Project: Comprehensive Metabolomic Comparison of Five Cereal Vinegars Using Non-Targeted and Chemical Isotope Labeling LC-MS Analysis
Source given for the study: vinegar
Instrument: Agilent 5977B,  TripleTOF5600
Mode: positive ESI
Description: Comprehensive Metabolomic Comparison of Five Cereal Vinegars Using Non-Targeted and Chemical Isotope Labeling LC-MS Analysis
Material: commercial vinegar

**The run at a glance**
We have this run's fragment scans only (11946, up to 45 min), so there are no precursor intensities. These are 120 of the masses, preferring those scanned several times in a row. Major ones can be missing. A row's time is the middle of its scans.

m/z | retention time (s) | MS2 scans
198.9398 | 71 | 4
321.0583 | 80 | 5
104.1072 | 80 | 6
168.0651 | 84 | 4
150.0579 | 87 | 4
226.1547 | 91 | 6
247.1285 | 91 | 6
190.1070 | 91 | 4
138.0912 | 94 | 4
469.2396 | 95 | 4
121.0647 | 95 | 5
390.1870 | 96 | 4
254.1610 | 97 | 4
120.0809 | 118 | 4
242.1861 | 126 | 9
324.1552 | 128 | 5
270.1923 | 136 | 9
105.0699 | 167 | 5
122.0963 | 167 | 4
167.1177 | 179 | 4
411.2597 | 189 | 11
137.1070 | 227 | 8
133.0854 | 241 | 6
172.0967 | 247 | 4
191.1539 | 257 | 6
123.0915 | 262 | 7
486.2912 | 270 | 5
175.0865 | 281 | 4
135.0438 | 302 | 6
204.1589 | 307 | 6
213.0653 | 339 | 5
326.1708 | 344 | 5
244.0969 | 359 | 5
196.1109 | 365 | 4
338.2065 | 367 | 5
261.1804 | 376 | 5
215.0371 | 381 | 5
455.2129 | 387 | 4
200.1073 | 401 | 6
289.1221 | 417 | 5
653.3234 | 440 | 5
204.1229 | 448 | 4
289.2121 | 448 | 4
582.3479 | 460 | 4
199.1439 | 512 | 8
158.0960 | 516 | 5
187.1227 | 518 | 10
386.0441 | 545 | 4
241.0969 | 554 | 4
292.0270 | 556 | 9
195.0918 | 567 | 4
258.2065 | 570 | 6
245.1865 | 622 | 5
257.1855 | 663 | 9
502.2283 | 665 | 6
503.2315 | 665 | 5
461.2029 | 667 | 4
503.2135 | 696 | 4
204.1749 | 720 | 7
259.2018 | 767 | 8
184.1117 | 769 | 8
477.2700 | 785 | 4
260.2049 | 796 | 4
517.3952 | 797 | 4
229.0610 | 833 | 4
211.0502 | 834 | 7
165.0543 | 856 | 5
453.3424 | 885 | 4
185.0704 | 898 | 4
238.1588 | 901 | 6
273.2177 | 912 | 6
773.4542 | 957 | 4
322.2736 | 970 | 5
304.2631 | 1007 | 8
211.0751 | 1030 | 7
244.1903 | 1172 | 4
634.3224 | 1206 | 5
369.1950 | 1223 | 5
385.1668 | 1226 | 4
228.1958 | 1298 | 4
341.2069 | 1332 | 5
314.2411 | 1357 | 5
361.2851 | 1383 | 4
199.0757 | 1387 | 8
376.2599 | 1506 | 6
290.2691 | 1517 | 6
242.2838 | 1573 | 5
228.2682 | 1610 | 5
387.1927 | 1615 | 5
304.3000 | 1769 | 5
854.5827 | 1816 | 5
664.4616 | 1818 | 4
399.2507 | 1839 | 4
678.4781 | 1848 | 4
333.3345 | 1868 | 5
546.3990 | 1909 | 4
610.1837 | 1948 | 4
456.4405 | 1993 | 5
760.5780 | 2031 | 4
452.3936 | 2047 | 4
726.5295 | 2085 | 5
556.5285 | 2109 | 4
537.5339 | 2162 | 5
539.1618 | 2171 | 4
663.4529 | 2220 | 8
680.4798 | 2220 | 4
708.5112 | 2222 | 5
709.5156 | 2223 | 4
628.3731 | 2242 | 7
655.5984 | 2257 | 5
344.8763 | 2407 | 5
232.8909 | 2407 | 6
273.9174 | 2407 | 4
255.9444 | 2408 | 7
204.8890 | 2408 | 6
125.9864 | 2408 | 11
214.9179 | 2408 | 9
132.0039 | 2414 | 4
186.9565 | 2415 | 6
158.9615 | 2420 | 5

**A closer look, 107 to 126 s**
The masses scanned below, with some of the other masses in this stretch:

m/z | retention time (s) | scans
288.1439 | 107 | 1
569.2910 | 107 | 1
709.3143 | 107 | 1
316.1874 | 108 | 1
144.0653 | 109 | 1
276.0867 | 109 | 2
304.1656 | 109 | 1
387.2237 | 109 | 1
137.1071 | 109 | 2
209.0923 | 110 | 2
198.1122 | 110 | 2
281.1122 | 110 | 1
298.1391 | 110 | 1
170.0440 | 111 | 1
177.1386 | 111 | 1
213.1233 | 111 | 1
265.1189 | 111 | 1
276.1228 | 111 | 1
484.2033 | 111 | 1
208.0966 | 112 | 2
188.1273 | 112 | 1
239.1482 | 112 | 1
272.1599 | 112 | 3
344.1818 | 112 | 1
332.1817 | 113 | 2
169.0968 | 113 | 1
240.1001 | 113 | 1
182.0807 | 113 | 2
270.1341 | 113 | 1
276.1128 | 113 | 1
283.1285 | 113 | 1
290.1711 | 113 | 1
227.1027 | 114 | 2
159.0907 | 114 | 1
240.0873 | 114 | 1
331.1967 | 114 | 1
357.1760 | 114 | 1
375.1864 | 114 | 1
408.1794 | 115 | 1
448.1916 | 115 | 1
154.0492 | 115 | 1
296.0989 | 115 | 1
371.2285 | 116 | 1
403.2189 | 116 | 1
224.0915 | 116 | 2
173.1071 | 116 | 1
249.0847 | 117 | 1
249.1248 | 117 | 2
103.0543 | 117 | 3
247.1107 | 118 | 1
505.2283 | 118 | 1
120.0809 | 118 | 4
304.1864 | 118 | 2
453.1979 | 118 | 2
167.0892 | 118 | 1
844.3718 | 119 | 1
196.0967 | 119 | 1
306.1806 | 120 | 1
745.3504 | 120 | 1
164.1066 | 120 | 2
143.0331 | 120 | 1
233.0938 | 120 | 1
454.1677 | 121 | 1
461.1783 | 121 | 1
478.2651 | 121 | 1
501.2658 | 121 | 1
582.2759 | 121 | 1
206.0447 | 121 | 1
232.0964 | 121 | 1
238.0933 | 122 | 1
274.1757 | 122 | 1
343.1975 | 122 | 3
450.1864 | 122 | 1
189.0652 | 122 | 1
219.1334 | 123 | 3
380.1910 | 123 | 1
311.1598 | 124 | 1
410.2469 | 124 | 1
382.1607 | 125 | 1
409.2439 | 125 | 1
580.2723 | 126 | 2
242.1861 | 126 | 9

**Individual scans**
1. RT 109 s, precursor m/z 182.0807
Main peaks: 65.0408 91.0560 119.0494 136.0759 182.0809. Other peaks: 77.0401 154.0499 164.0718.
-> Ion formula C9H12NO3+; adduct and structure open. This scan alone may not settle the call. Much of the strong signal is not assigned to this ion.

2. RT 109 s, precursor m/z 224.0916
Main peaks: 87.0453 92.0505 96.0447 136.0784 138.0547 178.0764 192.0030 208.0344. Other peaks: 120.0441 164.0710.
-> C11H14NO4+; most likely C11H13NO4 as [M+H]+. No structure assigned.
Assigned peaks:
- 87.0453 C4H7O2+ (loss of C7H7NO2)
- 92.0505 C6H6N+ (loss of C5H8O4)
- 96.0447 C5H6NO+ (loss of C6H8O3)
- 120.0441 C7H6NO+ (loss of C4H8O3)
- 138.0547 C7H8NO2+ (loss of C4H6O2)
- 164.0710 C9H10NO2+ (loss of C2H4O2)

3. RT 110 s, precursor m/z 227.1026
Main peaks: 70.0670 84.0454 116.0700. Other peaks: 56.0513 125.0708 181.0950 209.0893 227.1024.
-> Ion formula C10H15N2O4+; adduct and structure open. This ion alone may not settle the call.

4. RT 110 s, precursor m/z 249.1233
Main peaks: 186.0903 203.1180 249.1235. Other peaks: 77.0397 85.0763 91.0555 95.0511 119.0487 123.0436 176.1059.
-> C13H17N2O3+; most likely C13H16N2O3 as [M+H]+. No structure assigned. Likely class: Carboxylic acids and derivatives.
Possible structures for C13H16N2O3 [M+H]+ (probability):
- O=C(O)C(Cc1ccc(O)cc1)NC1=NCCC1 (in silico): 0.09
- N#CCCCNC(Cc1ccc(O)cc1)C(=O)O (in silico): 0.08
- none of these: 0.83
Assigned peaks:
- 77.0397 C6H5+ (loss of C7H12N2O3)
- 85.0763 C4H9N2+ (loss of C9H8O3)
- 91.0555 C7H7+ (loss of C6H10N2O3)
- 119.0487 C8H7O+ (loss of C5H10N2O2)
- 123.0436 C7H7O2+ (loss of C6H10N2O)
- 203.1180 C12H15N2O+ (loss of CH2O2)
- 249.1235 C13H17N2O3+ (precursor)

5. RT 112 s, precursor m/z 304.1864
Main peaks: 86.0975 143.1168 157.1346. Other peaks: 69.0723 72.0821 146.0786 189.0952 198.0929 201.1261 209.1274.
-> C13H26N3O5+; most likely C13H25N3O5 as [M+H]+. No structure assigned. This scan alone may not settle the call.
Possible structures for C13H25N3O5 [M+H]+ (probability):
- Thr-Leu-Ala, CC(C)CC(NC(=O)C(N)C(C)O)C(=O)NC(C)C(=O)O: 0.23
- Thr-Ile-Ala, CCC(C)C(NC(=O)C(N)C(C)O)C(=O)NC(C)C(=O)O: 0.10
- none of these: 0.67
Assigned peaks:
- 72.0821 C4H10N+
- 86.0975 C5H12N+
- 157.1346 C8H17N2O+ (loss of C5H9NO4)
- 201.1261 C12H15N3+•

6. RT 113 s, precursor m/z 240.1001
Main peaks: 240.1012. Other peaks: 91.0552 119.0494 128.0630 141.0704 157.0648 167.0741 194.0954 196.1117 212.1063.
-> Ion formula probably C15H14NO2+. The call may need more than this one scan.
Assigned peaks:
- 91.0552 C7H7+ (loss of C8H7NO2)
- 119.0494 C8H7O+ (loss of C7H7NO)
- 128.0630 C10H8+•
- 141.0704 C11H9+ (loss of C4H5NO2)
- 157.0648 C11H9O+ (loss of C4H5NO)
- 167.0741 C12H9N+•
- 196.1117 C14H14N+ (loss of CO2)
- 212.1063 C14H14NO+ (loss of CO)
- 240.1012 C15H14NO2+ (precursor)

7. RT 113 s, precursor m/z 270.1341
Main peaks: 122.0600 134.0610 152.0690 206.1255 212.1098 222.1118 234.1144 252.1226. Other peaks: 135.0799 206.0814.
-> Best formula C13H19NO5 as [M+H]+; not identified further.
Assigned peaks:
- 122.0600 C7H8NO+ (loss of C6H12O4)
- 134.0610 C8H8NO+ (loss of C5H12O4)
- 135.0799 C9H11O+ (loss of C4H9NO4)
- 206.0814 C11H12NO3+
- 222.1118 C12H16NO3+ (loss of CH4O2)
- 234.1144 C13H16NO3+ (loss of 2 H2O)
- 252.1226 C13H18NO4+ (loss of H2O)

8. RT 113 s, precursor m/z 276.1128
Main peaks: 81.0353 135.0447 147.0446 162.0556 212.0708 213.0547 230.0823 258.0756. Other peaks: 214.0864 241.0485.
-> Ranked ion formulas (unconfirmed): C14H15FN3O2+, score 0.09. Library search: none.

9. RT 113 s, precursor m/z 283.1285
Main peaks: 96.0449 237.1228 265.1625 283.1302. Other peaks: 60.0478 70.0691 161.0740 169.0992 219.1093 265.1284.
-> Ion formula probably C13H19N2O5+.
Assigned peaks:
- 96.0449 C5H6NO+ (loss of C8H13NO4)
- 237.1228 C12H17N2O3+ (loss of CH2O2)
- 283.1302 C13H19N2O5+ (precursor)

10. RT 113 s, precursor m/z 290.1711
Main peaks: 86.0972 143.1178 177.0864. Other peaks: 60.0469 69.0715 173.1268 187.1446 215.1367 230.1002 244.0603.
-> C12H24N3O5+; most likely C12H23N3O5 as [M+H]+. No structure assigned. Likely class: Polypeptides.
Possible structures for C12H23N3O5 [M+H]+ (probability):
- Ile-Ser-Ala, CCC(C)C(N)C(=O)NC(CO)C(=O)NC(C)C(=O)O: 0.46
- Leu-Ser-Ala, CC(C)CC(N)C(=O)NC(CO)C(=O)NC(C)C(=O)O: 0.09
- none of these: 0.45
Assigned peaks:
- 86.0972 C5H12N+
- 143.1178 C7H15N2O+ (loss of C5H9NO4)
- 177.0864 C6H13N2O4+ (loss of C6H11NO)
- 187.1446 C9H19N2O2+ (loss of C3H5NO3)

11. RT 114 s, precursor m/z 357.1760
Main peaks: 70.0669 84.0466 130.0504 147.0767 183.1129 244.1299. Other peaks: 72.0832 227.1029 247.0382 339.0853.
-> C15H25N4O6+; most likely C15H24N4O6 as [M+H]+. No structure assigned.
Assigned peaks:
- 130.0504 C5H8NO3+
- 147.0767 C5H11N2O3+
- 183.1129 C9H15N2O2+ (loss of C6H10N2O4)
- 227.1029 C10H15N2O4+ (loss of C5H10N2O2)
- 244.1299 C10H18N3O4+ (loss of C5H7NO2)

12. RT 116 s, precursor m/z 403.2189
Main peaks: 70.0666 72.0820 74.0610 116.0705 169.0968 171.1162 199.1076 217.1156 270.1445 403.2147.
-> Fragments with one fitting formula: 116.0705 C5H10NO2+, 74.0610 C3H8NO+, 72.0820 C4H10N+. No confident formula. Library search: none.

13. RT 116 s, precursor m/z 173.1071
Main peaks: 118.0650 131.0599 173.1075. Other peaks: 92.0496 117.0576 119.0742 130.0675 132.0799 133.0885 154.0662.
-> Ion formula C11H13N2+; adduct and structure open.
Assigned peaks:
- 92.0496 C6H6N+ (loss of C5H7N)
- 117.0576 C8H7N+•
- 118.0650 C8H8N+ (loss of C3H5N)
- 119.0742 C8H9N+•
- 131.0599 C8H7N2+ (loss of C3H6)
- 173.1075 C11H13N2+ (precursor)

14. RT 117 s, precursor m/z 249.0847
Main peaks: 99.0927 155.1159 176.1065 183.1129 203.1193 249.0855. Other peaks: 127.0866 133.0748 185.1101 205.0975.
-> Ion formula C10H14N2NaO4+; adduct and structure open. This ion alone may not settle the call.

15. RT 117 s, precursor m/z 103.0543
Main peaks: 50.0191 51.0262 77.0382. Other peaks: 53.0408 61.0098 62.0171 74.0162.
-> Ion formula C8H7+; adduct and structure open. May be an in-source fragment. Much of the strong signal is not assigned to this ion.

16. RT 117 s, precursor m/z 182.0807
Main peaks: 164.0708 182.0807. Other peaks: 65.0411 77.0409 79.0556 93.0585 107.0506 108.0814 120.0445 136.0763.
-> C9H12NO3+; most likely C9H11NO3 as [M+H]+. No structure assigned.
Assigned peaks:
- 93.0585 C6H7N+•
- 108.0814 C7H10N+ (loss of C2H2O3)
- 120.0445 C7H6NO+ (loss of C2H6O2)
- 136.0763 C8H10NO+ (loss of CH2O2)
- 164.0708 C9H10NO2+ (loss of H2O)
- 182.0807 C9H12NO3+ (precursor)

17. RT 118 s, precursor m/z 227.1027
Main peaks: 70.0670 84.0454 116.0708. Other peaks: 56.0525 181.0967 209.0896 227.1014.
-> PyroGlu-Pro, C10H14N2O4, [M+H]+, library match (level 2). SMILES O=C1CCC(C(=O)N2CCCC2C(=O)O)N1. Class: Organic acids and derivatives > Carboxylic acids and derivatives.
Assigned peaks:
- 84.0454 C4H6NO+ from *C1CCC(=O)N1
- 116.0708 C5H10NO2+ (loss of C5H5NO2)
- 181.0967 C9H13N2O2+ (loss of CH2O2)
- 227.1014 C10H15N2O4+ (precursor)

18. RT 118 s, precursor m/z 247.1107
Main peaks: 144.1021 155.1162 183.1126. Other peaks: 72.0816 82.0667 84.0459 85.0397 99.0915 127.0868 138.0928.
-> Ion formula probably C10H19N2O3S+. Likely class: Carboxylic acids and derivatives.
Assigned peaks:
- 72.0816 C4H10N+ (loss of C6H9NO3S)
- 85.0397 C3H5N2O+ (loss of C7H14O2S)
- 99.0915 C5H11N2+ (loss of C5H8O3S)
- 127.0868 C6H11N2O+ (loss of C4H8O2S)
- 138.0928 C8H12NO+ (loss of C2H7NO2S)
- 144.1021 C7H14NO2+ (loss of C3H5NOS)
- 183.1126 C9H15N2O2+ (loss of CH4OS)

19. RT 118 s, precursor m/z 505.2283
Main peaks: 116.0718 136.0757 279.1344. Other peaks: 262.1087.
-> C24H33N4O8+; most likely C24H32N4O8 as [M+H]+. No structure assigned.
Assigned peaks:
- 116.0718 C5H10NO2+
- 136.0757 C8H10NO+
- 262.1087 C14H16NO4+
- 279.1344 C14H19N2O4+

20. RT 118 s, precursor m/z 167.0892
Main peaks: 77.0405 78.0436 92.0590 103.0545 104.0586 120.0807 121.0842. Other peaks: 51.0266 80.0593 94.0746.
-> Ion formula C9H12NO2+; adduct and structure open. What was isolated is the M+1 isotope of that ion.

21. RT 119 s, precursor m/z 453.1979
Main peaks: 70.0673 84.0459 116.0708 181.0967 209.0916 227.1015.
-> Comes out with scan 17, and the two masses fit one molecule, C10H14N2O4, as [M+H]+ there and [2M+H]+ here. The ion is then C20H29N4O8+.
Assigned peaks:
- 116.0708 C5H10NO2+
- 181.0967 C9H13N2O2+
- 209.0916 C10H13N2O3+

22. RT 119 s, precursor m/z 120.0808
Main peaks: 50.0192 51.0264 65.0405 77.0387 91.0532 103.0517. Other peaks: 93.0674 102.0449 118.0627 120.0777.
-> Ion formula C8H10N+; adduct and structure open. This ion alone may not settle the call.

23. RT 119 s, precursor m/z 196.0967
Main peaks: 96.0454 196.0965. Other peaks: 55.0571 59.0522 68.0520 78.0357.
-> Ion formula probably C10H14NO3+. This ion alone may not settle the call.
Assigned peaks:
- 96.0454 C5H6NO+ (loss of C5H8O2)
- 196.0965 C10H14NO3+ (precursor)

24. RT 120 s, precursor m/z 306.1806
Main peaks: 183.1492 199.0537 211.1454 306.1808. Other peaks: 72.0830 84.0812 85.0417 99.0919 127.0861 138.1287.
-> Fragments with one fitting formula: 138.1287 C9H16N+, 99.0919 C5H11N2+, 84.0812 C5H10N+. Ranked ion formulas (unconfirmed): C16H24N3O3+, score 0.32. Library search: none.

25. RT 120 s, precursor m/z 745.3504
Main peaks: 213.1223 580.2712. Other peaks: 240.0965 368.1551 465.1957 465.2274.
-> No confident formula. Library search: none.

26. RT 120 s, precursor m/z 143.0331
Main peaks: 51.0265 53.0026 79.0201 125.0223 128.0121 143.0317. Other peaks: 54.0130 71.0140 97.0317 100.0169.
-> Neutral losses: H2O to 125.0223. Fragments with one fitting formula: 71.0140 C3H3O2+. No confident formula. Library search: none.

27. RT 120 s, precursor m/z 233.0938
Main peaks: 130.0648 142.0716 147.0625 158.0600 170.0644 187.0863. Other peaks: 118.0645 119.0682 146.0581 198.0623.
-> No confident formula. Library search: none.

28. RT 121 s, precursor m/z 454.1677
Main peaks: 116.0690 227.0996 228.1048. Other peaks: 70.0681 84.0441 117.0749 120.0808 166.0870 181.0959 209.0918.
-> Fragments with one fitting formula: 120.0808 C8H10N+, 84.0441 C4H6NO+. No confident formula. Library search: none.

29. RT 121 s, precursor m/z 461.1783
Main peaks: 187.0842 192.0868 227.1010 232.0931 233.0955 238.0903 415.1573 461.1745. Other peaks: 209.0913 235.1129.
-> No confident formula. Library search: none.

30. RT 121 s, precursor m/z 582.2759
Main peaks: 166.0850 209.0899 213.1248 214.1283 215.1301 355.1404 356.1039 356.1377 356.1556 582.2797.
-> No confident formula. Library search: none.

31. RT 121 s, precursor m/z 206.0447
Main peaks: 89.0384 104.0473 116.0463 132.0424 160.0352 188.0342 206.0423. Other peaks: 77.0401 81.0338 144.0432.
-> Neutral losses: H2O to 188.0342. Fragments with one fitting formula: 89.0384 C7H5+. No confident formula. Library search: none.

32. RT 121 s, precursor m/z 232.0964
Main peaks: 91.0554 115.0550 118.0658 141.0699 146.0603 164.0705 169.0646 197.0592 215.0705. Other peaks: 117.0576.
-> Ion formula C13H14NO3+; adduct and structure open. Likely class: Tetrahydroisoquinolines.
Assigned peaks:
- 91.0554 C7H7+ (loss of C6H7NO3)
- 115.0550 C9H7+ (loss of C4H7NO3)
- 117.0576 C8H7N+•
- 118.0658 C8H8N+ (loss of C5H6O3)
- 141.0699 C11H9+ (loss of C2H5NO3)
- 146.0603 C9H8NO+ (loss of C4H6O2)
- 164.0705 C9H10NO2+ (loss of C4H4O)
- 169.0646 C12H9O+ (loss of CH5NO2)
- 197.0592 C13H9O2+ (loss of H2O + NH3)
- 215.0705 C13H11O3+ (loss of NH3)

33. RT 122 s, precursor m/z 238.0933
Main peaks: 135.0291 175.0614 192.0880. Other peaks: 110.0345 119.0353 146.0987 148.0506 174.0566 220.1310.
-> C9H12N5O3+; most likely C9H11N5O3 as [M+H]+. No structure assigned. Likely class: Imidazopyrimidines.
Possible structures for C9H11N5O3 [M+H]+ (probability):
- 2-[(6-oxo-1,7-dihydropurin-2-yl)amino]butanoic acid, CCC(Nc1nc2nc[nH]c2c(=O)[nH]1)C(=O)O: 0.45
- Sepiapterin, CC(O)C(=O)C1=Nc2c([nH]c(N)nc2=O)NC1: 0.10
- CC1(O)Nc2nc3nc[nH]c3c(=O)n2C1(C)O: 0.06
- none of these: 0.39
Assigned peaks:
- 110.0345 C4H4N3O+ (loss of C5H8N2O2)
- 119.0353 C5H3N4+ (loss of C4H9NO3)
- 148.0506 C7H6N3O+ (loss of C2H6N2O2)
- 175.0614 C8H7N4O+ (loss of CH5NO2)
- 192.0880 C8H10N5O+ (loss of CH2O2)

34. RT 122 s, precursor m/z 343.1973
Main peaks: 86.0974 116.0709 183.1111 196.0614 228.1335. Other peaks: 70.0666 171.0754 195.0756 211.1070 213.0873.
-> Tentatively Leu-Asn-Pro, CC(C)CC(N)C(=O)NC(CC(N)=O)C(=O)N1CCCC1C(=O)O or a related isomer (C15H26N4O5, [M+H]+).
Assigned peaks:
- 86.0974 C5H12N+
- 116.0709 C5H10NO2+
- 195.0756 C9H11N2O3+ (loss of C6H16N2O2)
- 196.0614 C9H10NO4+ (loss of C6H17N3O)
- 211.1070 C10H15N2O3+ (loss of C5H12N2O2)
- 213.0873 C9H13N2O4+ (loss of C6H14N2O)
- 228.1335 C10H18N3O3+ (loss of C5H9NO2)

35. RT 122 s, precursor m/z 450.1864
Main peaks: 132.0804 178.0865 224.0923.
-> Ranked ion formulas (unconfirmed): C17H34NNaO9P+, score 0.43. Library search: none.

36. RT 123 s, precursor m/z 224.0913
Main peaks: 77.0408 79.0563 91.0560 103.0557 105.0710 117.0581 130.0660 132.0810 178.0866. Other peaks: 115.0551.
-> Ion formula C11H14NO4+; adduct and structure open. Likely class: Carboxylic acids and derivatives.
Assigned peaks:
- 105.0710 C8H9+ (loss of C3H5NO4)
- 115.0551 C9H7+ (loss of C2H7NO4)
- 117.0581 C8H7N+•
- 130.0660 C9H8N+ (loss of C2H6O4)
- 132.0810 C9H10N+ (loss of C2H4O4)
- 178.0866 C10H12NO2+ (loss of CH2O2)

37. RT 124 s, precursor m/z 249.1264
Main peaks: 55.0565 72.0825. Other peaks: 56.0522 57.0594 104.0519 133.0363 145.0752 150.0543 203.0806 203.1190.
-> Ion formula C10H21N2O3S+; adduct and structure open. This scan alone may not settle the call. Much of the strong signal is not assigned to this ion.

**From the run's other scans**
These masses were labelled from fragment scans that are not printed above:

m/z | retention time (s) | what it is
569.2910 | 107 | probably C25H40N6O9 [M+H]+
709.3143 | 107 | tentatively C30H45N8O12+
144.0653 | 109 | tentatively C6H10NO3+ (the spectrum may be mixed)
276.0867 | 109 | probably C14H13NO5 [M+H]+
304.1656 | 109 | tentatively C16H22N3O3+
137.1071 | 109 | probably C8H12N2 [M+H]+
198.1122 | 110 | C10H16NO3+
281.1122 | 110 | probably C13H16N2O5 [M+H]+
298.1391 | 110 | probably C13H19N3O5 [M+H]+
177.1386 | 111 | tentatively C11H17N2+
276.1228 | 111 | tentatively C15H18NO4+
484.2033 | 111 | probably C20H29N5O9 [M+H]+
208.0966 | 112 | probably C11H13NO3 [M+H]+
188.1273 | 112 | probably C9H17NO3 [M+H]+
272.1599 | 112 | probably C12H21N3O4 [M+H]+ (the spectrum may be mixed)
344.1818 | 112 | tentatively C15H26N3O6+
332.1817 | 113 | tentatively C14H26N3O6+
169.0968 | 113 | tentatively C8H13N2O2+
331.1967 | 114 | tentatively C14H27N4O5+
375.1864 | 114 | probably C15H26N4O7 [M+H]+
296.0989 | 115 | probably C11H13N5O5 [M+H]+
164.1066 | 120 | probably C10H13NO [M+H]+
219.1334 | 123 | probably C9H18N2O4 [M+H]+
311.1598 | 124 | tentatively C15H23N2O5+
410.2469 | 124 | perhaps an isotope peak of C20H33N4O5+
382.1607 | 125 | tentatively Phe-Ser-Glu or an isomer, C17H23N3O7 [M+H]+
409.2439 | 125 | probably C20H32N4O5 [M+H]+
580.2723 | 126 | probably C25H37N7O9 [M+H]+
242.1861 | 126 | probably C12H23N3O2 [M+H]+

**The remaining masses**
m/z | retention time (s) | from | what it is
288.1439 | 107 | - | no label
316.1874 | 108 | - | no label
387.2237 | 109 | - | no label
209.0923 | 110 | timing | probably [M+H-H2O]+ of the molecule that gives 227.1027 (putatively PyroGlu-Pro)
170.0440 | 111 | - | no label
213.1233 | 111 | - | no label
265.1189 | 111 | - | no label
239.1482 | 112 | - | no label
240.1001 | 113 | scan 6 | tentatively C15H14NO2+
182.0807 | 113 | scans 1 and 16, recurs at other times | probably C9H11NO3 [M+H]+ (perhaps background, or a peak's tail)
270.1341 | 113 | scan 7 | probably C13H19NO5 [M+H]+
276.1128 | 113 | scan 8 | no label
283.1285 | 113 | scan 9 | tentatively C13H19N2O5+
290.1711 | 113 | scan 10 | probably C12H23N3O5 [M+H]+
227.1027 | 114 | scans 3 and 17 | putatively PyroGlu-Pro, C10H14N2O4 [M+H]+
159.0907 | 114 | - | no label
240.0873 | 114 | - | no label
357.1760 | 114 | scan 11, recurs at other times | probably C15H24N4O6 [M+H]+ (perhaps background, or a peak's tail)
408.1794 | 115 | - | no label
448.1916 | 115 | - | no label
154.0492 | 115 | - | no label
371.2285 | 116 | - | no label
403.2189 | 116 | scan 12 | no label
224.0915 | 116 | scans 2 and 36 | probably C11H13NO4 [M+H]+
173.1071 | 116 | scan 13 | C11H13N2+
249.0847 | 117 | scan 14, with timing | probably [M+Na]+ of the molecule that gives 227.1027 (putatively PyroGlu-Pro)
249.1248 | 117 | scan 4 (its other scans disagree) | probably C13H16N2O3 [M+H]+
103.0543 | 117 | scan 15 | probably C8H7+ (the spectrum may be mixed)
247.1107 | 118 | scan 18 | tentatively C10H19N2O3S+
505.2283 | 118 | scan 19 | probably C24H32N4O8 [M+H]+
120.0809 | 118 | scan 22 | probably C8H10N+
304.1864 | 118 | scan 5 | probably C13H25N3O5 [M+H]+
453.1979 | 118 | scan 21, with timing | probably [2M+H]+ of the molecule that gives 227.1027 (putatively PyroGlu-Pro)
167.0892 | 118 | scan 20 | perhaps an isotope peak of C9H12NO2+
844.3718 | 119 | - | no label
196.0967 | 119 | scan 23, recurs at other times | tentatively C10H14NO3+ (perhaps background, or a peak's tail)
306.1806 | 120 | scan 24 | no label
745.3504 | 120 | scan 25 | no label
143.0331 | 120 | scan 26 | no label
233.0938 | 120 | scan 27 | no label
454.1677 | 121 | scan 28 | no label
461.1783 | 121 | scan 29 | no label
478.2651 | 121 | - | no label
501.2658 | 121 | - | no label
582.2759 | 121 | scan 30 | no label
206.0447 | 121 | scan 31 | no label
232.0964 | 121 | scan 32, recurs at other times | C13H14NO3+ (perhaps background, or a peak's tail)
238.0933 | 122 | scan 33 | probably C9H11N5O3 [M+H]+
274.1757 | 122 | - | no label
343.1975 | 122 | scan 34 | tentatively Leu-Asn-Pro or an isomer, C15H26N4O5 [M+H]+
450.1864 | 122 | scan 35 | no label
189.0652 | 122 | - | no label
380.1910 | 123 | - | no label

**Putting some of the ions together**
- At 114 s, 4 masses probably come from one molecule, putatively PyroGlu-Pro (C10H14N2O4): 227.1027 [M+H]+, 249.0847 [M+Na]+, 209.0923 [M+H-H2O]+ and 453.1979 [2M+H]+.